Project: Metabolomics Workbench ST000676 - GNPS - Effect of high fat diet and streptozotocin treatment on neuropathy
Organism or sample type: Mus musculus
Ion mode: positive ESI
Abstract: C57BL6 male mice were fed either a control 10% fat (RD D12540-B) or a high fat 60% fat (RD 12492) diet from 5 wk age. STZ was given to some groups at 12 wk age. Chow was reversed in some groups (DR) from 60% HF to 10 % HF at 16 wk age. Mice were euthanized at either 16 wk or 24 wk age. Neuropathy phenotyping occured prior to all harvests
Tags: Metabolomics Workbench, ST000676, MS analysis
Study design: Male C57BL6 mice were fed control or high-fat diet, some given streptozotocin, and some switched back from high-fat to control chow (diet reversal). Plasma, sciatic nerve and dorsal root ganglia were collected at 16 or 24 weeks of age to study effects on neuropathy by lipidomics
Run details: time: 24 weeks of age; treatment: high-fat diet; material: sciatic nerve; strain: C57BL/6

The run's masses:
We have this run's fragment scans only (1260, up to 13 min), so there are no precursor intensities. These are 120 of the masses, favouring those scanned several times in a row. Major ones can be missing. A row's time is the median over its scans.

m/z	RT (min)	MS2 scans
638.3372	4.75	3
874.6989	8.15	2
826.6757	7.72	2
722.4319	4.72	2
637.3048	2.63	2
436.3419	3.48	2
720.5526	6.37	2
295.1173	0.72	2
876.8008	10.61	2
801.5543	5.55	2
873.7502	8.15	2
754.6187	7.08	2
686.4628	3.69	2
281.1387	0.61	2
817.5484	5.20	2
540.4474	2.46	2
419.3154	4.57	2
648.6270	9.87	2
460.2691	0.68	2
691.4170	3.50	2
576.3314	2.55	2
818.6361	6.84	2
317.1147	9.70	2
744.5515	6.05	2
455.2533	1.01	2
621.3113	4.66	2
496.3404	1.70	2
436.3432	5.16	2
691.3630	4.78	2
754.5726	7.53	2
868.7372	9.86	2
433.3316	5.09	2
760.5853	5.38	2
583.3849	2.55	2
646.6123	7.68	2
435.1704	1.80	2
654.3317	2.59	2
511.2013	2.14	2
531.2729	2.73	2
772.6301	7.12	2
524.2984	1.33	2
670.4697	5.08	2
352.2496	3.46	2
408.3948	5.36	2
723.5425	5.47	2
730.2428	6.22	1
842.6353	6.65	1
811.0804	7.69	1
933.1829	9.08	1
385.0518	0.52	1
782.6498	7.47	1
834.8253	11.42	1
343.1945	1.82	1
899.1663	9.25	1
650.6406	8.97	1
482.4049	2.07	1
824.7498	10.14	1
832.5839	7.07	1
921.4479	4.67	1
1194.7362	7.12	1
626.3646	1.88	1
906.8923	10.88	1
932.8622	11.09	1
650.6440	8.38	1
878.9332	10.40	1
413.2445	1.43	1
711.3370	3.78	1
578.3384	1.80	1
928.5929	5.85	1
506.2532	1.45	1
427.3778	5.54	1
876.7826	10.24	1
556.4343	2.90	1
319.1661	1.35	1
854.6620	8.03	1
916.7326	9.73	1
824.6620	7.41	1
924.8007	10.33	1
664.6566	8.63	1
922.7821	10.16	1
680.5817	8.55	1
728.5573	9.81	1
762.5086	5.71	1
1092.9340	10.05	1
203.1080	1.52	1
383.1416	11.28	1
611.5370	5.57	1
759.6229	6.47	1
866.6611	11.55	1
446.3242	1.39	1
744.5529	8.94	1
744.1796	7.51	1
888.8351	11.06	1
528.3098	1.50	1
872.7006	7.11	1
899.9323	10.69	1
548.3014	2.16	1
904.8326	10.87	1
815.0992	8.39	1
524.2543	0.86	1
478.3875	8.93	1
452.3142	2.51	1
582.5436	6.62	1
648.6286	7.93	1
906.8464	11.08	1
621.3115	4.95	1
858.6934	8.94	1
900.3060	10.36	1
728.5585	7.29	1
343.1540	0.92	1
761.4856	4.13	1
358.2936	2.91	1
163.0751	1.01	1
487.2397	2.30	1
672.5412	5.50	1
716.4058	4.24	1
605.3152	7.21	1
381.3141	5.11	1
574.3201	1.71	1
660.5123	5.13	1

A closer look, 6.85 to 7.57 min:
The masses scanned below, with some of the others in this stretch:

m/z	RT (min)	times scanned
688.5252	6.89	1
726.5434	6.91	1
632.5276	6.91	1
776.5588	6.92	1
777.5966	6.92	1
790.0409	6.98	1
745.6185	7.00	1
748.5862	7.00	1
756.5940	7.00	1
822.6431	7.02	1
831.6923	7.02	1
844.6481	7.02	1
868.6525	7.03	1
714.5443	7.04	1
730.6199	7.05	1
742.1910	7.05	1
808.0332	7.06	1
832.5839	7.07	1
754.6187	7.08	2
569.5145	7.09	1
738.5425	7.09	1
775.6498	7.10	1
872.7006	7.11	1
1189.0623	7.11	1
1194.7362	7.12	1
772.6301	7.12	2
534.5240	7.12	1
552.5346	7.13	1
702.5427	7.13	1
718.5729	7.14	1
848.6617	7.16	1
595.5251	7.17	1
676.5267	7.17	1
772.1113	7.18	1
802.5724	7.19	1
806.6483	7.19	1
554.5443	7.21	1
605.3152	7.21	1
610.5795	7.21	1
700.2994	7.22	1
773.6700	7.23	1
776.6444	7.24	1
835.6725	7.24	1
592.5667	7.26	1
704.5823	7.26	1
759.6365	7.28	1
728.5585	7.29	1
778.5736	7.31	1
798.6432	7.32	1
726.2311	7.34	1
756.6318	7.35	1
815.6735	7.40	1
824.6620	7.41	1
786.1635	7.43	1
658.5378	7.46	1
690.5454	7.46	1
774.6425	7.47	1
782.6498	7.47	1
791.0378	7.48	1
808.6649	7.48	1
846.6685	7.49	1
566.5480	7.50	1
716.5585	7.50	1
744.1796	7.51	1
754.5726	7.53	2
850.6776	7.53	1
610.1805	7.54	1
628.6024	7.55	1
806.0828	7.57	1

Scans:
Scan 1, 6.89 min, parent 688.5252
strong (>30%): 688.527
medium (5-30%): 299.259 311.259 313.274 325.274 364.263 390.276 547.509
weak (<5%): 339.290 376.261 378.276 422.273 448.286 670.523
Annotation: Ion C38H75NO7P+, likely [M+H]+ of C38H74NO7P; structure open. Likely class: Glycerophospholipids.
Peak assignments: 688.527 = C38H75NO7P+ precursor | 547.509 = C36H67O3+ | 390.276 = C20H41NO4P+ | 378.276 = C19H41NO4P+ | 376.261 = C19H39NO4P+ | 339.290 = C21H39O3+ | 325.274 = C20H37O3+ | 313.274 = C19H37O3+ | 311.259 = C19H35O3+ | 299.259 = C18H35O3+

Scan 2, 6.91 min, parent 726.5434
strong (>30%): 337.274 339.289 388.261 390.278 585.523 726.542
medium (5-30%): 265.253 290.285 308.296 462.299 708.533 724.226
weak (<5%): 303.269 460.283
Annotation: Ion C41H77NO7P+, likely [M+H]+ of C41H76NO7P; structure open. Likely class: Glycerophospholipids.
Peak assignments: 726.542 = C41H77NO7P+ precursor | 708.533 = C41H75NO6P+ | 585.523 = C39H69O3+ | 462.299 = C23H45NO6P+ | 460.283 = C23H43NO6P+ | 388.261 = C20H39NO4P+ | 339.289 = C21H39O3+ | 337.274 = C21H37O3+ | 308.296 = C20H38NO+ | 303.269 = C21H35O+ | 290.285 = C20H36N+ | 265.253 = C18H33O+

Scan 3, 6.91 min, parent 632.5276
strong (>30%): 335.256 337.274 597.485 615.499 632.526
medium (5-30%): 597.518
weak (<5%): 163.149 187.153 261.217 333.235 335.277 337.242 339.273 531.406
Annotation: diacylglycerol; DG 18:2_18:3; C39H66O5; [M+NH4]+.
Peak assignments: 632.526 = C39H70NO5+ precursor | 615.499 = C39H67O5+ | 531.406 = C33H55O5+ | 337.274 = C21H37O3+ | 163.149 = C12H19+

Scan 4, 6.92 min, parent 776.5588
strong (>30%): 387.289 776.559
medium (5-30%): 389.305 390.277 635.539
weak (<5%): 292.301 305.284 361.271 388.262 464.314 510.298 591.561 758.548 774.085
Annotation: Ion C45H79NO7P+, likely [M+H]+ of C45H78NO7P; structure open.
Peak assignments: 776.559 = C45H79NO7P+ precursor | 758.548 = C45H77NO6P+ | 635.539 = C43H71O3+ | 510.298 = C27H45NO6P+ | 390.277 = C20H41NO4P+ | 389.305 = C25H41O3+ | 388.262 = C20H39NO4P+ | 387.289 = C25H39O3+

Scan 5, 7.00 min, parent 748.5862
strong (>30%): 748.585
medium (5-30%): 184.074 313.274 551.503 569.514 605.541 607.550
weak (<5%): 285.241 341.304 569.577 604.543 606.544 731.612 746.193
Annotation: phosphatidylcholine; PC 33:0; C41H82NO8P; [M+H]+. Only the total of carbons and double bonds is known.
Peak assignments: 748.585 = C41H83NO8P+ precursor | 606.544 = C38H72NO4+ | 604.543 = C35H75NO4P+ | 569.514 = C35H69O5+ | 551.503 = C35H67O4+ | 313.274 = C19H37O3+ | 184.074 = C5H15NO4P+

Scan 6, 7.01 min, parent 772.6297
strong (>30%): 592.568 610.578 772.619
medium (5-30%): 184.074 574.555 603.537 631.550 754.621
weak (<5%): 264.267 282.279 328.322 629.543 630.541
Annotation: Ion C44H86NO9+, likely [M+H]+ of C44H85NO9; structure open. Likely class: Sphingolipids.
Peak assignments: 754.621 = C44H84NO8+ | 631.550 = C37H75O7+ | 610.578 = C38H76NO4+ | 592.568 = C38H74NO3+ | 574.555 = C38H72NO2+

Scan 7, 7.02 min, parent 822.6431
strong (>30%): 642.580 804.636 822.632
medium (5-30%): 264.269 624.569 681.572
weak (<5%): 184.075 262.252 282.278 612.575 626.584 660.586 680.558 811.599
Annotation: Lipid HexCer 42:4;O3 (C48H87NO9, [M+H]+); chains and positions are not fixed.
Peak assignments: 804.636 = C48H86NO8+ | 264.269 = C18H34N+

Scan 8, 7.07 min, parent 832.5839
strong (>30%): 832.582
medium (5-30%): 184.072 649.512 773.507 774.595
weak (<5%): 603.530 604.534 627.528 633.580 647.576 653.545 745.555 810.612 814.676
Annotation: Ion C46H84NNaO8P+, likely [M+Na]+ of C46H84NO8P; structure open. A better scan would help confirm this.
Peak assignments: 832.582 = C46H84NNaO8P+ precursor | 773.507 = C43H75NaO8P+

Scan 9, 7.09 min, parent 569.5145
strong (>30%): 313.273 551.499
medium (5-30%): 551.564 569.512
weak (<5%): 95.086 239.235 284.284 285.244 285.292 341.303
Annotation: The ion is C35H69O5+. A better scan would help confirm this.

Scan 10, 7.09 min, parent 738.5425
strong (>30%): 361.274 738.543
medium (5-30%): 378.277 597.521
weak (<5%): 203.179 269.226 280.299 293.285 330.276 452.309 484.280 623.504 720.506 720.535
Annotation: Ion C42H77NO7P+, likely [M+H]+ of C42H76NO7P; structure open. Likely class: Glycerophospholipids.
Peak assignments: 738.543 = C42H77NO7P+ precursor | 484.280 = C25H43NO6P+ | 378.277 = C19H41NO4P+ | 361.274 = C23H37O3+

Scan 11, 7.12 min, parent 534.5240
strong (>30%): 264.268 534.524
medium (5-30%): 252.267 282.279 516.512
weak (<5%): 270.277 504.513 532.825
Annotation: The ion is C35H68NO2+.
Peak assignments: 534.524 = C35H68NO2+ precursor | 516.512 = C35H66NO+ | 504.513 = C34H66NO+ | 282.279 = C18H36NO+ | 264.268 = C18H34N+

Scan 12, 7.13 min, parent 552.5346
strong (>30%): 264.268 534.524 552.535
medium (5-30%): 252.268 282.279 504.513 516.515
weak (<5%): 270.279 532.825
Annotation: [M+H]+ of Cer 18:1;O2/17:0, C35H69NO3 (rule-based lipid annotation). Double-bond positions are not determined.
Peak assignments: 552.535 = C35H70NO3+ precursor | 534.524 = C35H68NO2+ | 516.515 = C35H66NO+ | 504.513 = C34H66NO+ | 282.279 = C18H36NO+ | 264.268 = C18H34N+ | 252.268 = C17H34N+

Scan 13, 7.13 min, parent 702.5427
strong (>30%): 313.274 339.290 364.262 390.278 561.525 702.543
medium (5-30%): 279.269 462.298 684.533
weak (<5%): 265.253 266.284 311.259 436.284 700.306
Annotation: Ion C39H77NO7P+, likely [M+H]+ of C39H76NO7P; structure open. Likely class: Glycerophospholipids.
Peak assignments: 702.543 = C39H77NO7P+ precursor | 684.533 = C39H75NO6P+ | 561.525 = C37H69O3+ | 462.298 = C23H45NO6P+ | 390.278 = C20H41NO4P+ | 339.290 = C21H39O3+ | 313.274 = C19H37O3+ | 279.269 = C19H35O+ | 266.284 = C18H36N+

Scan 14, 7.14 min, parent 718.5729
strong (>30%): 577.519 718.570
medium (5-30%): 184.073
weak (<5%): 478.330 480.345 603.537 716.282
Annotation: [M+H]+ of PC O-32:1, C40H80NO7P (rule-based lipid annotation).
Peak assignments: 718.570 = C40H81NO7P+ precursor | 603.537 = C39H71O4+ | 577.519 = C37H69O4+ | 184.073 = C5H15NO4P+

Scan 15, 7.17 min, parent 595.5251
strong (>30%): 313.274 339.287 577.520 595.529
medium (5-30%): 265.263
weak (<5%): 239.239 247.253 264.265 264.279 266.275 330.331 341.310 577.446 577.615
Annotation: Ion C37H71O5+, likely [M+H]+ of C37H70O5; structure open. Likely class: Glycerolipids. A better scan would help confirm this.
Peak assignments: 595.529 = C37H71O5+ precursor | 577.520 = C37H69O4+ | 313.274 = C19H37O3+ | 239.239 = C16H31O+

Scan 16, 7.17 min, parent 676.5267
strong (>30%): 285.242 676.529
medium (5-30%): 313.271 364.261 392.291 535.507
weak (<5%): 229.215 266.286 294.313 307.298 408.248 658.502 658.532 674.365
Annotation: Ion C37H75NO7P+, likely [M+H]+ of C37H74NO7P; structure open. Likely class: Glycerophospholipids.
Peak assignments: 676.529 = C37H75NO7P+ precursor | 535.507 = C35H67O3+ | 392.291 = C20H43NO4P+ | 364.261 = C18H39NO4P+ | 285.242 = C17H33O3+

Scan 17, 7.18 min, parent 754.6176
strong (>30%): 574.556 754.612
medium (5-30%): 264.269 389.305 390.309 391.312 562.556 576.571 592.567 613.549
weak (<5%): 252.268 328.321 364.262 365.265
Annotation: The fragments point to hexosylceramide: HexCer 18:1;O2/20:1, C44H83NO8, [M+H]+. Double-bond positions are not determined.
Peak assignments: 754.612 = C44H84NO8+ precursor | 592.567 = C38H74NO3+ | 576.571 = C38H74NO2+ | 574.556 = C38H72NO2+ | 562.556 = C37H72NO2+ | 389.305 = C25H41O3+ | 328.321 = C20H42NO2+ | 264.269 = C18H34N+ | 252.268 = C17H34N+

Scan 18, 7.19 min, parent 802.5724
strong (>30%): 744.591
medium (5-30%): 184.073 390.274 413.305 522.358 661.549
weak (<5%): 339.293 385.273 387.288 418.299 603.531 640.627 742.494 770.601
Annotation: The ion is C47H81NO7P+.

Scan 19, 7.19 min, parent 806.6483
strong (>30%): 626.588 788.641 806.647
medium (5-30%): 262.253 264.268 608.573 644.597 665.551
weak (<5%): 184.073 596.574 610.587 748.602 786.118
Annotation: Ion C48H88NO8+, likely [M+H]+ of C48H87NO8; structure open. Likely class: Sphingolipids.
Peak assignments: 806.647 = C48H88NO8+ precursor | 788.641 = C48H86NO7+ | 644.597 = C42H78NO3+ | 626.588 = C42H76NO2+ | 264.268 = C18H34N+ | 262.253 = C18H32N+

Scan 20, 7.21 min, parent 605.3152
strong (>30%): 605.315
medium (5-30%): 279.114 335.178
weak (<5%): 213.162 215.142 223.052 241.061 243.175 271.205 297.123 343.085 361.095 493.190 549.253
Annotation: C33H50O6P2, seen as [M+H]+. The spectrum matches Bis (2,4-di-tert-butylphenyl) pentaerythritol diphosphite, CC(C)(C)c1ccc(OP2OCC3(CO2)COP(Oc2ccc(C(C)(C)C)cc2C(C)(C)C)OC3)c(C(C)(C)C)c1 (MSI level 2).
Peak assignments: 605.315 = C33H51O6P2+ precursor | 335.178 = C19H28O3P+ | 271.205 = C19H27O+ | 243.175 = C17H23O+ | 223.052 = C11H12O3P+ | 215.142 = C15H19O+

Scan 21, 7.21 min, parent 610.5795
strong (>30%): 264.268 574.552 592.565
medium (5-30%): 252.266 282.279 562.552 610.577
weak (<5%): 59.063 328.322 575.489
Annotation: Tentatively the lipid Cer 38:1;O3 (C38H75NO4, [M+H]+). A better scan would help confirm this.
Peak assignments: 610.577 = C38H76NO4+ precursor | 592.565 = C38H74NO3+ | 282.279 = C18H36NO+ | 264.268 = C18H34N+

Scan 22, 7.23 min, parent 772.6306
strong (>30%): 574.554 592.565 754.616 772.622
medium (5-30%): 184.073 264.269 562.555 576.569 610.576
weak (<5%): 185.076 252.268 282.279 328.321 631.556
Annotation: Lipid HexCer 38:1;O3 (C44H85NO9, [M+H]+); chains and positions are not fixed.
Peak assignments: 772.622 = C44H86NO9+ precursor | 754.616 = C44H84NO8+ | 610.576 = C38H76NO4+ | 592.565 = C38H74NO3+ | 574.554 = C38H72NO2+ | 562.555 = C37H72NO2+ | 264.269 = C18H34N+ | 252.268 = C17H34N+

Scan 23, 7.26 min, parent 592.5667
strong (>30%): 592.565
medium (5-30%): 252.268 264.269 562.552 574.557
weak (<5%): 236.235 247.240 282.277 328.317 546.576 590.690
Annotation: Comes out with scan 21, and together they fit one molecule, C38H75NO4, as [M+H]+ there and [M+H-H2O]+ here. Going by this scan only: The fragments point to ceramide: Cer 18:1;O2/20:1, C38H73NO3, [M+H]+.
Peak assignments: 592.565 = C38H74NO3+ precursor | 574.557 = C38H72NO2+ | 264.269 = C18H34N+ | 252.268 = C17H34N+

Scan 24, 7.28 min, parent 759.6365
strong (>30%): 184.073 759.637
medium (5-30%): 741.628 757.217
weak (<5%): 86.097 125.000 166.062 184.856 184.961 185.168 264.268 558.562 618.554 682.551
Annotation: Lipid: SM 38:1;O2 (C43H87N2O6P, [M+H]+).
Peak assignments: 759.637 = C43H88N2O6P+ precursor | 741.628 = C43H86N2O5P+ | 184.073 = C5H15NO4P+ | 125.000 = C2H6O4P+

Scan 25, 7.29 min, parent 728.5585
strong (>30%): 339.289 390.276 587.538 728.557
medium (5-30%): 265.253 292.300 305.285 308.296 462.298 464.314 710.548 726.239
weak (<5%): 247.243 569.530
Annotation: Ion C41H79NO7P+, likely [M+H]+ of C41H78NO7P; structure open. Likely class: Glycerophospholipids.
Peak assignments: 728.557 = C41H79NO7P+ precursor | 710.548 = C41H77NO6P+ | 587.538 = C39H71O3+ | 569.530 = C39H69O2+ | 464.314 = C23H47NO6P+ | 462.298 = C23H45NO6P+ | 390.276 = C20H41NO4P+ | 339.289 = C21H39O3+ | 308.296 = C20H38NO+ | 305.285 = C21H37O+ | 292.300 = C20H38N+ | 265.253 = C18H33O+ | 247.243 = C18H31+

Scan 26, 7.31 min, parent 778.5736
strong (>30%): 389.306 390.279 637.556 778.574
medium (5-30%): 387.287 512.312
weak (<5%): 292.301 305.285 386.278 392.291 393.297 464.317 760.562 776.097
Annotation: Ion C45H81NO7P+, likely [M+H]+ of C45H80NO7P; structure open. Likely class: Glycerophospholipids.
Peak assignments: 778.574 = C45H81NO7P+ precursor | 760.562 = C45H79NO6P+ | 637.556 = C43H73O3+ | 512.312 = C27H47NO6P+ | 389.306 = C25H41O3+

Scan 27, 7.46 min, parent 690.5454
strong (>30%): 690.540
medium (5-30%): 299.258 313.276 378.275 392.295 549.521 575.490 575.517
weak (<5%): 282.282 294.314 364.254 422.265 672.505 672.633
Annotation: Ion C38H77NO7P+, likely [M+H]+ of C38H76NO7P; structure open. Likely class: Glycerophospholipids.
Peak assignments: 690.540 = C38H77NO7P+ precursor | 575.517 = C34H72O4P+ | 392.295 = C20H43NO4P+ | 378.275 = C23H38O4+• | 313.276 = C22H35N+• | 299.258 = C18H35O3+

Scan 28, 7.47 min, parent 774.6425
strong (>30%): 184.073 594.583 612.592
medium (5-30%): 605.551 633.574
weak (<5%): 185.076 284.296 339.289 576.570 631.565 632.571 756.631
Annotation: Mass differences fit C6H10O5 to 612.592, C6H12O6 to 594.583.

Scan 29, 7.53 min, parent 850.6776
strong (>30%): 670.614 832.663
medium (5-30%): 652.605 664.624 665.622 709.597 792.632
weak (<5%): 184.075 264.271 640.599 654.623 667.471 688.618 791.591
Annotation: Likely the lipid HexCer 44:4;O3 (C50H91NO9, [M+H]+).
Peak assignments: 832.663 = C50H90NO8+ | 792.632 = C47H86NO8+ | 709.597 = C43H81O7+ | 670.614 = C44H80NO3+ | 665.622 = C46H81O2+ | 664.624 = C42H82NO4+ | 652.605 = C44H78NO2+

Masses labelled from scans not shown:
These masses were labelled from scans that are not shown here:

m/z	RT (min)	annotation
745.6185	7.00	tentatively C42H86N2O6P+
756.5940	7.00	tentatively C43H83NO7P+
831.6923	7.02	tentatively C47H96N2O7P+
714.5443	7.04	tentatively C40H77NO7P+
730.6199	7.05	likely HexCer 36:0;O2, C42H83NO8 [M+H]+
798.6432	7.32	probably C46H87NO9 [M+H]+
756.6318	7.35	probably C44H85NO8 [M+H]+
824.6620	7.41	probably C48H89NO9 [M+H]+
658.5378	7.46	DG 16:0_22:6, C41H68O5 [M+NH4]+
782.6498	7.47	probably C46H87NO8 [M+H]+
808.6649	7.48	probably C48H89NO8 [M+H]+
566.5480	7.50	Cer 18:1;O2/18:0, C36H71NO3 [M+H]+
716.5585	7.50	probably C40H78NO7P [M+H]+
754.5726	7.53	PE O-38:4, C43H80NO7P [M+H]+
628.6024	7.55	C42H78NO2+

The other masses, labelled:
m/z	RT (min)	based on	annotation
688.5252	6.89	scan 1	probably C38H74NO7P [M+H]+
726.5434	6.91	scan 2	probably C41H76NO7P [M+H]+
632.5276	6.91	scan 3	DG 18:2_18:3, C39H66O5 [M+NH4]+
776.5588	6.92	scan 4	probably C45H78NO7P [M+H]+
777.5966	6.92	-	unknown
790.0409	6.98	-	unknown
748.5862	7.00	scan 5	PC 33:0, C41H82NO8P [M+H]+
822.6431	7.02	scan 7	HexCer 42:4;O3, C48H87NO9 [M+H]+
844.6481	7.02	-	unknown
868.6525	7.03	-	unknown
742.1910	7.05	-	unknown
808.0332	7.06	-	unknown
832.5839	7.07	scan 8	probably C46H84NO8P [M+Na]+
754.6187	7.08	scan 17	HexCer 18:1;O2/20:1, C44H83NO8 [M+H]+
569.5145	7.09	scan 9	probably C35H69O5+
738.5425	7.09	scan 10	probably C42H76NO7P [M+H]+
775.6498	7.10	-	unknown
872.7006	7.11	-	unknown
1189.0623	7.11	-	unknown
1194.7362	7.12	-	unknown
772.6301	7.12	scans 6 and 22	HexCer 38:1;O3, C44H85NO9 [M+H]+
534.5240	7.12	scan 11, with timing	probably [M+H-H2O]+ of the molecule that gives 552.5346 (Cer 18:1;O2/17:0)
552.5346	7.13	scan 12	Cer 18:1;O2/17:0, C35H69NO3 [M+H]+
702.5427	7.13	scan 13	probably C39H76NO7P [M+H]+
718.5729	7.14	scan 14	PC O-32:1, C40H80NO7P [M+H]+
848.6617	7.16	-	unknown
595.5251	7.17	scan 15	probably C37H70O5 [M+H]+
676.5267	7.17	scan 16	probably C37H74NO7P [M+H]+
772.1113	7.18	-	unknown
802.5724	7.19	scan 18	probably C47H81NO7P+
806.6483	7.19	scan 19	probably C48H87NO8 [M+H]+
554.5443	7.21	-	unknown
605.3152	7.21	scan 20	putatively Bis (2,4-di-tert-butylphenyl) pentaerythritol diphosphite, C33H50O6P2 [M+H]+, usually a lab contaminant
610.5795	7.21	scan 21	tentatively Cer 38:1;O3, C38H75NO4 [M+H]+
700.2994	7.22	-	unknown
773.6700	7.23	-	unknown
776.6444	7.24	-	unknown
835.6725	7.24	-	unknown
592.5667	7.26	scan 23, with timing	Cer 18:1;O2/20:1, C38H73NO3 [M+H]+, though it may just be [M+H-H2O]+ of the molecule that gives 610.5795 (tentatively Cer 38:1;O3)
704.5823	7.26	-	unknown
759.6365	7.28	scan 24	SM 38:1;O2, C43H87N2O6P [M+H]+
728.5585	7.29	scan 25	probably C41H78NO7P [M+H]+
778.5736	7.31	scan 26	probably C45H80NO7P [M+H]+
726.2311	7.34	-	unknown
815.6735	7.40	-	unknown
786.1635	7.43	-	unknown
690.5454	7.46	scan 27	probably C38H76NO7P [M+H]+
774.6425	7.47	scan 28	unknown
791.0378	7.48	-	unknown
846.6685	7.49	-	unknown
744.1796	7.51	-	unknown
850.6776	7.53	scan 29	likely HexCer 44:4;O3, C50H91NO9 [M+H]+
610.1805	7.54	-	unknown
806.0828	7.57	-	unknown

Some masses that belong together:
- At 7.13 min, 2 masses probably come from one molecule, Cer 18:1;O2/17:0 (C35H69NO3): 552.5346 [M+H]+ and 534.5240 [M+H-H2O]+.